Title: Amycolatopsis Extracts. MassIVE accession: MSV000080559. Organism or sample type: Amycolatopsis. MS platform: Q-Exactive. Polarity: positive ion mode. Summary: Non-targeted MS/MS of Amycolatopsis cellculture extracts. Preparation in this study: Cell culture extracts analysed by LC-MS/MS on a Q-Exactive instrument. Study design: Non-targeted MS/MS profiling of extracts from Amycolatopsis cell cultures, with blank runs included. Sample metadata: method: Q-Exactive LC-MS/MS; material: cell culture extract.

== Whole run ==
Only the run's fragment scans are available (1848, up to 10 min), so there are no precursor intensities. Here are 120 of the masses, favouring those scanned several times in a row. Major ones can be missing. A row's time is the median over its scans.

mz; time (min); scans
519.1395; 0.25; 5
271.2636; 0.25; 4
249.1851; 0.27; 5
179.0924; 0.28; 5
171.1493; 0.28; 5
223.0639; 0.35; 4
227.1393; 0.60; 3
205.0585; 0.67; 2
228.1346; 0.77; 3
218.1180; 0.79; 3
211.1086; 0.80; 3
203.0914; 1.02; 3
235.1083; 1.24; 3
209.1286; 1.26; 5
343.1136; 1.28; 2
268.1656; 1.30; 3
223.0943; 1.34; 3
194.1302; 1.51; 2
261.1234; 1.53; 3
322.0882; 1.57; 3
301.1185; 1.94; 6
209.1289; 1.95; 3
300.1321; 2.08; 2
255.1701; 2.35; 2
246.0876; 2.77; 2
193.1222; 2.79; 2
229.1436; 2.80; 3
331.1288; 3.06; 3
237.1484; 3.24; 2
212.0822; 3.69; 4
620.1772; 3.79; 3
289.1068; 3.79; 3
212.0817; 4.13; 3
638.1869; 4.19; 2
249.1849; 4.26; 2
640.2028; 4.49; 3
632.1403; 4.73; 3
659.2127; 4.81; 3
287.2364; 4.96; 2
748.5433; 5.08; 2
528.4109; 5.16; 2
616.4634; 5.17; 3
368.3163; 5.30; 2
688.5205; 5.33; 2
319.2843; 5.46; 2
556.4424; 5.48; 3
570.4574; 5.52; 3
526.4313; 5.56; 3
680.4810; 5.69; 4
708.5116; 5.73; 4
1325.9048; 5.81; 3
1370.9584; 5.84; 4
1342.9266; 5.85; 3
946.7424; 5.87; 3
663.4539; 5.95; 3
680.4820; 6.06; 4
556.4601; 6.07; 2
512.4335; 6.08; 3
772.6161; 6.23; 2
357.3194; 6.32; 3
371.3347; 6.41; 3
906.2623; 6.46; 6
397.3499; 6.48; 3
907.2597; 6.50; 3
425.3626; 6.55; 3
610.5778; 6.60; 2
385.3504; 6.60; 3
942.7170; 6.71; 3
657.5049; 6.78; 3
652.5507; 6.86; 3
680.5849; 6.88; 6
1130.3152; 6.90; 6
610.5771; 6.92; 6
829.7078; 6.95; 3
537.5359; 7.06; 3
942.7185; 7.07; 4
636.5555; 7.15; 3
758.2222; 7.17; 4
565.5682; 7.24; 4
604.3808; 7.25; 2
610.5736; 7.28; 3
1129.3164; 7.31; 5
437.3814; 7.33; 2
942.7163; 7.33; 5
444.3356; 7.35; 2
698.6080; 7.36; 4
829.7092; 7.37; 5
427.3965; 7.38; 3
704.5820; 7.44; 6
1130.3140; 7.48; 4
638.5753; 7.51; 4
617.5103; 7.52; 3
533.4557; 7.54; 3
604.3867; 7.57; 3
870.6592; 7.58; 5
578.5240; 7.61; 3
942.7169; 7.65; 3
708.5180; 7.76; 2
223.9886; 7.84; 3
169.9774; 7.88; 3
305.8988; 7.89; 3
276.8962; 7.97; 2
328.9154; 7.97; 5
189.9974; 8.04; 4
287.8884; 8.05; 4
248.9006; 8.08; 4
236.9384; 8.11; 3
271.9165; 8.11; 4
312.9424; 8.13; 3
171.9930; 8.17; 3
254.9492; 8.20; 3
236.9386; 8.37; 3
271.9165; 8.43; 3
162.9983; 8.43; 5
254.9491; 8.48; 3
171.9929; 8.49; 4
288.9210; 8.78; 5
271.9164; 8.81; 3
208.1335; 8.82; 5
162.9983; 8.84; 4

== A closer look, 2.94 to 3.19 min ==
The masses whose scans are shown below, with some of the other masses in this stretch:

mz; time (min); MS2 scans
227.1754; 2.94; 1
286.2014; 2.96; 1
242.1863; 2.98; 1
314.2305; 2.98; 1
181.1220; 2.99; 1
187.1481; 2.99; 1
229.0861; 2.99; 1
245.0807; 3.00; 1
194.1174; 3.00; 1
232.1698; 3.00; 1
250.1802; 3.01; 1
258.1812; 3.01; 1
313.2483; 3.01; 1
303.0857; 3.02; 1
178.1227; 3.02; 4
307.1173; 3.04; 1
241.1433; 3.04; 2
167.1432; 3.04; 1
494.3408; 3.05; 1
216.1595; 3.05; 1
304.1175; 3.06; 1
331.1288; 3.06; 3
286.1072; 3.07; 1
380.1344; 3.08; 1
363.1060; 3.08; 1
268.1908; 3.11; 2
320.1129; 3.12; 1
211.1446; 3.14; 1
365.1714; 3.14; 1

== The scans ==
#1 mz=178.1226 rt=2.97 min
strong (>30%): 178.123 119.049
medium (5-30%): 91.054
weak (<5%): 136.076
The ion is C11H16NO+.
Peak formulas, by exact mass:
91.054 C7H7+ (loss of C4H9NO)
119.049 C8H7O+ (loss of C3H9N)
136.076 C8H10NO+ (loss of C3H6)
178.123 precursor

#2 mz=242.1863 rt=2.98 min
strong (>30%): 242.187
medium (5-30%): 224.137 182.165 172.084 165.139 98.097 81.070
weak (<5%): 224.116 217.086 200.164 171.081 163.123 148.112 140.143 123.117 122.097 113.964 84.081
Tentative formulas, best first: C12H24N3O2+ 0.59. Under C12H24N3O2+: fragment formulas: 200.164 C11H22NO2+, 182.165 C10H20N3+, 165.139 C10H17N2+, 163.123 C10H15N2+, 148.112 C10H14N+, 140.143 C9H18N+, 123.117 C9H15+, 122.097 C8H12N+, 98.097 C6H12N+, 84.081 C5H10N+, 81.070 C6H9+. Losses from the precursor: C2H4O2 to 182.165.

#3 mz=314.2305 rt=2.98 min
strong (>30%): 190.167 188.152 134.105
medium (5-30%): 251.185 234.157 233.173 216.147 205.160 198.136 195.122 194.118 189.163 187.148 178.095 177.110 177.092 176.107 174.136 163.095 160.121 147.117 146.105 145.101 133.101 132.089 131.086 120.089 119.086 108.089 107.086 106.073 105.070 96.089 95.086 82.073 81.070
By mass alone: 107.086 C8H11+, 105.070 C8H9+, 95.086 C7H11+, 81.070 C6H9+.

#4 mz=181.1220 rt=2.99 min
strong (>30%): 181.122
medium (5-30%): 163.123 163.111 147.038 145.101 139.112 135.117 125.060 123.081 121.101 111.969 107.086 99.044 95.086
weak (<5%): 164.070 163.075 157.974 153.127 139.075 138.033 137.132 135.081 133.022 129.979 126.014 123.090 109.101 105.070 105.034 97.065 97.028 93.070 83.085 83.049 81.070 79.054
C11H17O2+; most likely C11H16O2 as [M+H]+. No structure assigned.
Peak formulas, by exact mass:
79.054 C6H7+ (loss of C5H10O2)
81.070 C6H9+ (loss of C5H8O2)
83.049 C5H7O+ (loss of C6H10O)
83.085 C6H11+ (loss of C5H6O2)
93.070 C7H9+ (loss of C4H8O2)
95.086 C7H11+ (loss of C4H6O2)
97.028 C5H5O2+ (loss of C6H12)
97.065 C6H9O+ (loss of C5H8O)
99.044 C5H7O2+ (loss of C6H10)
105.070 C8H9+ (loss of C3H8O2)
107.086 C8H11+ (loss of C3H6O2)
109.101 C8H13+ (loss of C3H4O2)
121.101 C9H13+ (loss of C2H4O2)
123.081 C8H11O+ (loss of C3H6O)
125.060 C7H9O2+ (loss of C4H8)
135.081 C9H11O+ (loss of C2H6O)
135.117 C10H15+ (loss of CH2O2)
137.132 C10H17+ (loss of CO2)
139.075 C8H11O2+ (loss of C3H6)
139.112 C9H15O+ (loss of C2H2O)
145.101 C11H13+ (loss of 2 H2O)
153.127 C10H17O+ (loss of CO)
163.111 C11H15O+ (loss of H2O)
181.122 precursor

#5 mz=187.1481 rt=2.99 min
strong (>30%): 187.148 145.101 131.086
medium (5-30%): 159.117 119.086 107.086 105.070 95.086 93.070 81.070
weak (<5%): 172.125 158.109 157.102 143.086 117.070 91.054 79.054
The ion is C14H19+.
Peak formulas, by exact mass:
81.070 C6H9+ (loss of C8H10)
91.054 C7H7+ (loss of C7H12)
93.070 C7H9+ (loss of C7H10)
95.086 C7H11+ (loss of C7H8)
105.070 C8H9+ (loss of C6H10)
107.086 C8H11+ (loss of C6H8)
117.070 C9H9+ (loss of C5H10)
119.086 C9H11+ (loss of C5H8)
131.086 C10H11+ (loss of C4H8)
143.086 C11H11+ (loss of C3H8)
145.101 C11H13+ (loss of C3H6)
159.117 C12H15+ (loss of C2H4)
187.148 precursor

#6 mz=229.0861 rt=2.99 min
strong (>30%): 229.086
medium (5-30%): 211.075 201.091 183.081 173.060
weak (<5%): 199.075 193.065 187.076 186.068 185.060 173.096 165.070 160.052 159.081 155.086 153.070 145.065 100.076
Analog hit: 8-hydroxy-3-(4-oxopentyl)-3,4-dihydroisochromen-1-one | CC(=O)CCCC1Cc2cccc(O)c2C(=O)O1 | [M+H-2H2O]+ | delta +15.9949 | +O. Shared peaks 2, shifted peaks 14. Ion formula C14H13O3+. Probably an extra oxygen (hydroxylated or oxidized form); the site is not known. The formula is firmer than the structure.
Peak formulas, by exact mass:
145.065 C10H9O+ (loss of C4H4O2)
153.070 C12H9+ (loss of C2H4O3)
159.081 C11H11O+ (loss of C3H2O2)
165.070 C13H9+ (loss of CH2O2 + H2O)
173.060 C11H9O2+ (loss of C3H4O)
173.096 C12H13O+ (loss of C2O2)
183.081 C13H11O+ (loss of CH2O2)
185.060 C12H9O2+ (loss of C2H4O)
187.076 C12H11O2+ (loss of C2H2O)
193.065 C14H9O+ (loss of 2 H2O)
199.075 C13H11O2+ (loss of CH2O)
201.091 C13H13O2+ (loss of CO)
211.075 C14H11O2+ (loss of H2O)
229.086 precursor

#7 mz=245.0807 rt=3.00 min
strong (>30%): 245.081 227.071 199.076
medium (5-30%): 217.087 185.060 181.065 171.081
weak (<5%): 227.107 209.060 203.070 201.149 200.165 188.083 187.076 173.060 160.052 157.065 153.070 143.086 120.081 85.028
The ion is C14H13O4+. Possibly formed in the source.
Peak formulas, by exact mass:
143.086 C11H11+ (loss of C3H2O4)
157.065 C11H9O+ (loss of C3H4O3)
171.081 C12H11O+ (loss of C2H2O3)
181.065 C13H9O+ (loss of CH2O2 + H2O)
185.060 C12H9O2+ (loss of C2H4O2)
199.076 C13H11O2+ (loss of CH2O2)
217.087 C13H13O3+ (loss of CO)
227.071 C14H11O3+ (loss of H2O)
245.081 precursor

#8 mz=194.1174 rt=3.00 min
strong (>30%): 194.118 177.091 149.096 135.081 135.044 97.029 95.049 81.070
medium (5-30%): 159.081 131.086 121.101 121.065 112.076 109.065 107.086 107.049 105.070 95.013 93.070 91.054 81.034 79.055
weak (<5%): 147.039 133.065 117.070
The ion is C11H16NO2+.
Peak formulas, by exact mass:
79.055 C6H7+ (loss of C5H9NO2)
81.034 C5H5O+ (loss of C6H11NO)
81.070 C6H9+ (loss of C5H7NO2)
91.054 C7H7+ (loss of C4H9NO2)
93.070 C7H9+ (loss of C4H7NO2)
95.013 C5H3O2+ (loss of C6H13N)
95.049 C6H7O+ (loss of C5H9NO)
97.029 C5H5O2+ (loss of C6H11N)
105.070 C8H9+ (loss of C3H7NO2)
107.049 C7H7O+ (loss of C4H9NO)
107.086 C8H11+ (loss of C3H5NO2)
109.065 C7H9O+ (loss of C4H7NO)
112.076 C6H10NO+ (loss of C5H6O)
121.065 C8H9O+ (loss of C3H7NO)
121.101 C9H13+ (loss of C2H3NO2)
131.086 C10H11+ (loss of CH5NO2)
135.044 C8H7O2+ (loss of C3H9N)
135.081 C9H11O+ (loss of C2H5NO)
149.096 C10H13O+ (loss of CH3NO)
159.081 C11H11O+ (loss of H2O + NH3)
177.091 C11H13O2+ (loss of NH3)
194.118 precursor

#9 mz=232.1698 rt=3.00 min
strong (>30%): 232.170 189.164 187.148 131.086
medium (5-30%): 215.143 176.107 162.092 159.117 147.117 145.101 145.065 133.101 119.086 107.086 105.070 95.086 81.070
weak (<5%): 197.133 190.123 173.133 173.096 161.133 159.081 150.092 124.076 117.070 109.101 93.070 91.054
The ion is C15H22NO+.
Peak formulas, by exact mass:
81.070 C6H9+ (loss of C9H13NO)
91.054 C7H7+ (loss of C8H15NO)
93.070 C7H9+ (loss of C8H13NO)
95.086 C7H11+ (loss of C8H11NO)
105.070 C8H9+ (loss of C7H13NO)
107.086 C8H11+ (loss of C7H11NO)
109.101 C8H13+ (loss of C7H9NO)
117.070 C9H9+ (loss of C6H13NO)
119.086 C9H11+ (loss of C6H11NO)
131.086 C10H11+ (loss of C5H11NO)
133.101 C10H13+ (loss of C5H9NO)
145.065 C10H9O+ (loss of C5H13N)
145.101 C11H13+ (loss of C4H9NO)
147.117 C11H15+ (loss of C4H7NO)
159.117 C12H15+ (loss of C3H7NO)
162.092 C10H12NO+ (loss of C5H10)
173.133 C13H17+ (loss of C2H5NO)
176.107 C11H14NO+ (loss of C4H8)
187.148 C14H19+ (loss of CH3NO)
189.164 C14H21+ (loss of HNCO)
215.143 C15H19O+ (loss of NH3)
232.170 precursor

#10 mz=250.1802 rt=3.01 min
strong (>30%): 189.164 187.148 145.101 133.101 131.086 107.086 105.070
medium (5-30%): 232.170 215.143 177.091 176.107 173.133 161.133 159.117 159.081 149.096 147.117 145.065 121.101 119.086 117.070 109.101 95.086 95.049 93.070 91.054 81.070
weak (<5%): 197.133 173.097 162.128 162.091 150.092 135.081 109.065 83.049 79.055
Level 3: related to the [M+H]+ ion of 8a-methyl-3,5-dimethylidene-dodecahydronaphtho[2,3-b]furan-2-one, C=C1C(=O)OC2CC3(C)CCCC(=C)C3CC12, with +H3N (+17.0265 Da). 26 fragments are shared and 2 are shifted. That gives C15H24NO2+. The formula is firmer than the structure.
Peak formulas, by exact mass:
79.055 C6H7+ (loss of C9H17NO2)
81.070 C6H9+ (loss of C9H15NO2)
91.054 C7H7+ (loss of C8H17NO2)
93.070 C7H9+ (loss of C8H15NO2)
95.086 C7H11+ (loss of C8H13NO2)
105.070 C8H9+ (loss of C7H15NO2)
107.086 C8H11+ (loss of C7H13NO2)
109.101 C8H13+ (loss of C7H11NO2)
117.070 C9H9+ (loss of C6H15NO2)
119.086 C9H11+ (loss of C6H13NO2)
121.101 C9H13+ (loss of C6H11NO2)
131.086 C10H11+ (loss of C5H13NO2)
133.101 C10H13+ (loss of C5H11NO2)
145.101 C11H13+ (loss of C4H11NO2)
147.117 C11H15+ (loss of C4H9NO2)
150.092 C9H12NO+ (loss of C6H12O)
159.117 C12H15+ (loss of C3H9NO2)
161.133 C12H17+ (loss of C3H7NO2)
162.091 C10H12NO+ (loss of C5H12O)
162.128 C11H16N+ (loss of C4H8O2)
173.097 C12H13O+
173.133 C13H17+ (loss of C2H7NO2)
176.107 C11H14NO+ (loss of C4H10O)
177.091 C11H13O2+ (loss of C4H11N)
187.148 C14H19+ (loss of CH5NO2)
197.133 C15H17+ (loss of 2 H2O + NH3)
215.143 C15H19O+ (loss of H2O + NH3)
232.170 C15H22NO+ (loss of H2O)

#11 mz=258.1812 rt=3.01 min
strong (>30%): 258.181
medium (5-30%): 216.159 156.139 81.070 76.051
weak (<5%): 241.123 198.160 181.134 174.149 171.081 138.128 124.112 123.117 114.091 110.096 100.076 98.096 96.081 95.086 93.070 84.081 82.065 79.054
Tentative composition C12H24N3O3+.
Peak formulas, by exact mass:
79.054 C6H7+ (loss of C6H17N3O3)
81.070 C6H9+ (loss of C6H15N3O3)
82.065 C5H8N+ (loss of C7H16N2O3)
84.081 C5H10N+ (loss of C7H14N2O3)
93.070 C7H9+ (loss of C5H15N3O3)
95.086 C7H11+ (loss of C5H13N3O3)
96.081 C6H10N+ (loss of C6H14N2O3)
98.096 C6H12N+ (loss of C6H12N2O3)
100.076 C5H10NO+ (loss of C7H14N2O2)
110.096 C7H12N+ (loss of C5H12N2O3)
114.091 C6H12NO+ (loss of C6H12N2O2)
123.117 C9H15+ (loss of C3H9N3O3)
124.112 C8H14N+ (loss of C4H10N2O3)
138.128 C9H16N+ (loss of C3H8N2O3)
156.139 C9H18NO+ (loss of C3H6N2O2)
174.149 C9H20NO2+ (loss of C3H4N2O)
181.134 C10H17N2O+ (loss of C2H7NO2)
198.160 C10H20N3O+ (loss of C2H4O2)
216.159 C11H22NO3+ (loss of CH2N2)
258.181 precursor

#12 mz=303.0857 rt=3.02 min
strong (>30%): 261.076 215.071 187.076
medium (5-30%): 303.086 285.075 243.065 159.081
C16H15O6+; most likely C16H14O6 as [M+H]+. No structure assigned.
Peak formulas, by exact mass:
159.081 C11H11O+ (loss of C5H4O5)
187.076 C12H11O2+ (loss of C4H4O4)
215.071 C13H11O3+ (loss of C3H4O3)
243.065 C14H11O4+ (loss of C2H4O2)
261.076 C14H13O5+ (loss of C2H2O)
285.075 C16H13O5+ (loss of H2O)
303.086 precursor

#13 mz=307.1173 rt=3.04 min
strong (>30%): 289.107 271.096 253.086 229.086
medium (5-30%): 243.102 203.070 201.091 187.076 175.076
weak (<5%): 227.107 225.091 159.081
Level 3: related to the [M+H]+ ion of Lactucin, C=C1C(=O)OC2C3C(CO)=CC(=O)C3=C(C)CC(O)C12, with +CH2O (+30.0106 Da). 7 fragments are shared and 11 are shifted. Ion C16H19O6+, neutral C16H18O6. The link is tentative.
Peak formulas, by exact mass:
159.081 C11H11O+ (loss of C5H8O5)
175.076 C11H11O2+ (loss of C5H8O4)
187.076 C12H11O2+ (loss of C4H8O4)
201.091 C13H13O2+ (loss of C3H6O4)
225.091 C15H13O2+
227.107 C15H15O2+ (loss of CH4O4)
229.086 C14H13O3+ (loss of C2H6O3)
243.102 C15H15O3+ (loss of CH2O2 + H2O)
253.086 C16H13O3+ (loss of 3 H2O)
271.096 C16H15O4+ (loss of 2 H2O)
289.107 C16H17O5+ (loss of H2O)

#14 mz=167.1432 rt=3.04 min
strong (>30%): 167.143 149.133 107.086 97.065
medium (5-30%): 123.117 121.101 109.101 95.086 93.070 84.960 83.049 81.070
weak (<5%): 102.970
The ion is C11H19O+.
Peak formulas, by exact mass:
81.070 C6H9+ (loss of C5H10O)
83.049 C5H7O+ (loss of C6H12)
93.070 C7H9+ (loss of C4H10O)
95.086 C7H11+ (loss of C4H8O)
97.065 C6H9O+ (loss of C5H10)
107.086 C8H11+ (loss of C3H8O)
109.101 C8H13+ (loss of C3H6O)
121.101 C9H13+ (loss of C2H6O)
123.117 C9H15+ (loss of C2H4O)
149.133 C11H17+ (loss of H2O)
167.143 precursor

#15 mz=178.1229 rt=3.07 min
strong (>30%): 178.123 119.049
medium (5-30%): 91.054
The ion is C11H16NO+.
Peak formulas, by exact mass:
91.054 C7H7+ (loss of C4H9NO)
119.049 C8H7O+ (loss of C3H9N)
178.123 precursor
Possible structures for C11H16NO [M]+ (probability):
trimethyl(phenacyl)azanium, C[N+](C)(C)CC(=O)c1ccccc1 19%
[(E)-2-(4-hydroxyphenyl)ethenyl]-trimethylazanium, C[N+](C)(C)C=Cc1ccc(O)cc1 6%
trimethyl-(4-methylbenzoyl)azanium, Cc1ccc(C(=O)[N+](C)(C)C)cc1 6%
(2-formylphenyl)methyl-trimethylazanium, C[N+](C)(C)Cc1ccccc1C=O 4%
not listed 65%

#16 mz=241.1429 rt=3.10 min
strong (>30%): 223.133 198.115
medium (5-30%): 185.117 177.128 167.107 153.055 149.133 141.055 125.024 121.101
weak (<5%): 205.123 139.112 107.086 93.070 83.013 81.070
C13H21O4+; most likely C13H20O4 as [M+H]+. No structure assigned.
Peak formulas, by exact mass:
81.070 C6H9+ (loss of C7H12O4)
93.070 C7H9+ (loss of C6H12O4)
121.101 C9H13+ (loss of C4H8O4)
125.024 C6H5O3+ (loss of C7H16O)
139.112 C9H15O+ (loss of C4H6O3)
141.055 C7H9O3+ (loss of C6H12O)
149.133 C11H17+ (loss of C2H4O4)
153.055 C8H9O3+ (loss of C5H12O)
167.107 C10H15O2+ (loss of C3H6O2)
177.128 C12H17O+ (loss of CH2O2 + H2O)
185.117 C10H17O3+ (loss of C3H4O)
223.133 C13H19O3+ (loss of H2O)

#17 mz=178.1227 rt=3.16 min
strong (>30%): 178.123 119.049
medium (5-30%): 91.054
The ion is C11H16NO+.
Peak formulas, by exact mass:
91.054 C7H7+ (loss of C4H9NO)
119.049 C8H7O+ (loss of C3H9N)
178.123 precursor
Possible structures for C11H16NO [M]+ (probability):
trimethyl(phenacyl)azanium, C[N+](C)(C)CC(=O)c1ccccc1 19%
[(E)-2-(4-hydroxyphenyl)ethenyl]-trimethylazanium, C[N+](C)(C)C=Cc1ccc(O)cc1 6%
trimethyl-(4-methylbenzoyl)azanium, Cc1ccc(C(=O)[N+](C)(C)C)cc1 6%
(2-formylphenyl)methyl-trimethylazanium, C[N+](C)(C)Cc1ccccc1C=O 4%
not listed 65%

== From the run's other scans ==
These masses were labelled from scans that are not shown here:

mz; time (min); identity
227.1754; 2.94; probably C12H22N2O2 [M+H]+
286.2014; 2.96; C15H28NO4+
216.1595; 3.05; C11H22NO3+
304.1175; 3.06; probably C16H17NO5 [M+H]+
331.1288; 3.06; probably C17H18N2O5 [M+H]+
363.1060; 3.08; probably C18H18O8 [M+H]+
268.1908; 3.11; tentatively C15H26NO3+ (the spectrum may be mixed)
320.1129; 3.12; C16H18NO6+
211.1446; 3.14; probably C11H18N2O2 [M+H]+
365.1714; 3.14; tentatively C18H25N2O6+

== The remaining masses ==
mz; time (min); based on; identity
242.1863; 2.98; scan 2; unlabelled
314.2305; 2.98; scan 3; unlabelled
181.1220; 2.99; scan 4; probably C11H16O2 [M+H]+
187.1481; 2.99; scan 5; C14H19+
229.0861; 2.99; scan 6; C14H13O3+
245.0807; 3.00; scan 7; C14H13O4+
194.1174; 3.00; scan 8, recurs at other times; C11H16NO2+ (perhaps background, or a peak's tail)
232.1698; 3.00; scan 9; C15H22NO+
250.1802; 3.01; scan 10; C15H24NO2+
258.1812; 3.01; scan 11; tentatively C12H24N3O3+
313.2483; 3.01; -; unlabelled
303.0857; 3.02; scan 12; probably C16H14O6 [M+H]+
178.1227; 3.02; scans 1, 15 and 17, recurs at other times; C11H16NO+ (perhaps background, or a peak's tail)
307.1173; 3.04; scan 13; probably C16H18O6 [M+H]+
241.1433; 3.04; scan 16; probably C13H20O4 [M+H]+
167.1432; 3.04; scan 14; C11H19O+
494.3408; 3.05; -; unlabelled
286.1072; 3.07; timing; probably [M+H-H2O]+ of the molecule that gives 304.1175 (C16H17NO5)
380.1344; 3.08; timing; probably [M+NH4]+ of the molecule that gives 363.1060 (C18H18O8)

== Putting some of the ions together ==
- At 3.06 min, 2 masses probably come from one molecule, C16H17NO5: 304.1175 [M+H]+ and 286.1072 [M+H-H2O]+.
- At 3.08 min, 2 masses probably come from one molecule, C18H18O8: 363.1060 [M+H]+ and 380.1344 [M+NH4]+.